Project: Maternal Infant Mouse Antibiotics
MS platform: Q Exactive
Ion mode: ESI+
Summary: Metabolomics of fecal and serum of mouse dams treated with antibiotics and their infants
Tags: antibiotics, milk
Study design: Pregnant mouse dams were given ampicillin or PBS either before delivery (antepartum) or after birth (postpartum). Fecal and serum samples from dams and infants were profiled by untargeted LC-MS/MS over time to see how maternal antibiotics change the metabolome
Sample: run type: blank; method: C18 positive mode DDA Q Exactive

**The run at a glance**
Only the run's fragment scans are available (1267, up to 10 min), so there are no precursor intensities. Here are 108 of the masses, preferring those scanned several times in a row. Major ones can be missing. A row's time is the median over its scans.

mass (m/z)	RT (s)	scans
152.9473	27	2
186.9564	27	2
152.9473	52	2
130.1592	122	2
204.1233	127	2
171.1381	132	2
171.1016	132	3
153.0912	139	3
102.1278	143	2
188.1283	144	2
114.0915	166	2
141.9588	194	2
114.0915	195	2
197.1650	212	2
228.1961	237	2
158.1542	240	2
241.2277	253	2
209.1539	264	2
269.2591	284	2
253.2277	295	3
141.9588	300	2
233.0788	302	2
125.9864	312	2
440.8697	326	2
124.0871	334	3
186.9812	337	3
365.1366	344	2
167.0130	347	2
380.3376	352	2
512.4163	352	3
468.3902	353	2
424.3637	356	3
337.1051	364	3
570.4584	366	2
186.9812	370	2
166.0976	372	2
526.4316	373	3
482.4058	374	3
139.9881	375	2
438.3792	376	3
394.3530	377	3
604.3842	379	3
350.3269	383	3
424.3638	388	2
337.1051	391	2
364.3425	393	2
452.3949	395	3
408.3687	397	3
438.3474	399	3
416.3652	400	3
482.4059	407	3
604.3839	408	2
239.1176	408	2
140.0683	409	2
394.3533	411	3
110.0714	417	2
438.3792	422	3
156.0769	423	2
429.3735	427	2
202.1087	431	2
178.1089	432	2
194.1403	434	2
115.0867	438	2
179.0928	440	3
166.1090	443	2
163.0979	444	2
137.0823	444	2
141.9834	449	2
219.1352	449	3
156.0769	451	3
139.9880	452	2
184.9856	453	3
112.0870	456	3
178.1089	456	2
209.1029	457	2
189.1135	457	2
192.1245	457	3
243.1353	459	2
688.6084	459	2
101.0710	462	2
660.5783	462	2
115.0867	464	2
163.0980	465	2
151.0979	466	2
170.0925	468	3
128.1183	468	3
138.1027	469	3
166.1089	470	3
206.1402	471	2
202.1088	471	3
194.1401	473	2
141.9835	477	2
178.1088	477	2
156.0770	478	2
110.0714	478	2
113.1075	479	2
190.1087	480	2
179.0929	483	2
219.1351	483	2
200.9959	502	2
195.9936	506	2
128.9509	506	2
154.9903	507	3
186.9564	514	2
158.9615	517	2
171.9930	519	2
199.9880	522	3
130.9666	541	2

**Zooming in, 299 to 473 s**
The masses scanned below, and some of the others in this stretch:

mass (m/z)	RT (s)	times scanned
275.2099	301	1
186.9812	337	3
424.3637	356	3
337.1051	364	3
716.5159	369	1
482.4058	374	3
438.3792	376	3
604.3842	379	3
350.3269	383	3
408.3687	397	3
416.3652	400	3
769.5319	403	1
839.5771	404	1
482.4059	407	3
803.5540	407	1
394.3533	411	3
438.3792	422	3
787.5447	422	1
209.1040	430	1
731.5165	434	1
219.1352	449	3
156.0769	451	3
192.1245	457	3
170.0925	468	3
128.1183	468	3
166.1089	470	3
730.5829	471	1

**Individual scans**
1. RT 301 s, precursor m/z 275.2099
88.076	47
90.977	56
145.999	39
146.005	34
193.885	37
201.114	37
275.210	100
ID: Ion formula probably C15H28N2NaO+. This ion alone may not settle the call.

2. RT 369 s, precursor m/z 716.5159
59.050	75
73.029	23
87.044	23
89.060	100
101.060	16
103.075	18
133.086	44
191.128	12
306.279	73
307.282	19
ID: Ion formula probably C35H74NO13+. This spectrum alone may not be enough to confirm it.

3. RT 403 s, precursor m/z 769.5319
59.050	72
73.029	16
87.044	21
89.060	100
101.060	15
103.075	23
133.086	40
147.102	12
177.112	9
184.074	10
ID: Low-mass fragments fit 133.086 C6H13O3+, 103.075 C5H11O2+, 89.060 C4H9O2+, 87.044 C4H7O2+, 59.050 C3H7O+.

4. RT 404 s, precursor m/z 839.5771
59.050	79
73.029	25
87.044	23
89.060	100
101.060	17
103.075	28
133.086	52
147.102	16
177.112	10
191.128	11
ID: Low-mass fragments fit 133.086 C6H13O3+, 103.075 C5H11O2+, 89.060 C4H9O2+, 73.029 C3H5O2+, 59.050 C3H7O+.

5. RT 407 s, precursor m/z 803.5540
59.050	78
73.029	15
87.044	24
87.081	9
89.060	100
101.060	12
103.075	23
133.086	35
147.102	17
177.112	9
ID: Low-mass fragments fit 133.086 C6H13O3+, 103.075 C5H11O2+, 89.060 C4H9O2+, 87.044 C4H7O2+, 59.050 C3H7O+.

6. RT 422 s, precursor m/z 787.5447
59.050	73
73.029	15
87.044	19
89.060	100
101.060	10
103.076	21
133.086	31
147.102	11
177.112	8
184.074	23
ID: Low-mass fragments fit 133.086 C6H13O3+, 103.076 C5H11O2+, 89.060 C4H9O2+, 87.044 C4H7O2+, 59.050 C3H7O+.

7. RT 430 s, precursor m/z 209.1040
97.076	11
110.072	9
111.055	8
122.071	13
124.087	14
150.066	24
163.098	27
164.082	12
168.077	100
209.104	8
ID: Mass differences fit CH3NO to 164.082, CH2O2 to 163.098. Assigned product ions: 168.077 C7H10N3O2+, 163.098 C8H11N4+, 150.066 C7H8N3O+. Ion formula probably C9H13N4O2+.

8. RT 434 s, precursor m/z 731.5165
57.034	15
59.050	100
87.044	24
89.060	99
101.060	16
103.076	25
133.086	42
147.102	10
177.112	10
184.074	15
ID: Formula candidates: C36H75O14+ 0.56. The first would be C36H74O14 as [M+H]+. Assuming C36H75O14+: fragments: 133.086 C6H13O3+, 103.076 C5H11O2+, 89.060 C4H9O2+, 59.050 C3H7O+.

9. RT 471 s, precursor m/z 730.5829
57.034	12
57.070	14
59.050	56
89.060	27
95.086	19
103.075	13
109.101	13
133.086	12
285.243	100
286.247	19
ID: Low-mass fragments fit 109.101 C8H13+, 95.086 C7H11+, 89.060 C4H9O2+, 59.050 C3H7O+, 57.070 C4H9+. Formula candidates: C41H80NO9+ 0.65. The first would be C41H79NO9 as [M+H]+.

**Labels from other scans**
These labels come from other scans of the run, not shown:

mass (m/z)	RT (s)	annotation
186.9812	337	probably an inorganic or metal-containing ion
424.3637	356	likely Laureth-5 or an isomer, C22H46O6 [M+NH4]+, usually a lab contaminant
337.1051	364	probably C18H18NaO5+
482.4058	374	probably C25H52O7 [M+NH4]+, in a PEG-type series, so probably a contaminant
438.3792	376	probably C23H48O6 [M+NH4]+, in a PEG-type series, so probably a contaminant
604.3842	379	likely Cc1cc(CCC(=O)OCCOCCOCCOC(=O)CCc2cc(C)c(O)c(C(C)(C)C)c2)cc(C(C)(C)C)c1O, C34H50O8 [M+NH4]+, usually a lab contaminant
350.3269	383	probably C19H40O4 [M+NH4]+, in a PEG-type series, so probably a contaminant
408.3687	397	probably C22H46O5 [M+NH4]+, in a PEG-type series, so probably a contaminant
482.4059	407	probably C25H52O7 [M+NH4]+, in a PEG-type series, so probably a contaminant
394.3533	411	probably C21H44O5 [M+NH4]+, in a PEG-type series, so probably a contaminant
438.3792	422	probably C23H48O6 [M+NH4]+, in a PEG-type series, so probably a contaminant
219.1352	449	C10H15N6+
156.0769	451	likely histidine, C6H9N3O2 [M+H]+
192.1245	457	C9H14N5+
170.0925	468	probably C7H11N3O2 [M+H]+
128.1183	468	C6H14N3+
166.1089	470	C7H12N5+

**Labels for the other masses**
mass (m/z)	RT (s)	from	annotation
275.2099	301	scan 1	tentatively C15H28N2NaO+
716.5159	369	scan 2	tentatively C35H74NO13+
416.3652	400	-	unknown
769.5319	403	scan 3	unknown
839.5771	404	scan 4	unknown
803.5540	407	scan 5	unknown
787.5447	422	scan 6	unknown
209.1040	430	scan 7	tentatively C9H13N4O2+
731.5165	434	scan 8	unknown
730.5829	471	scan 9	unknown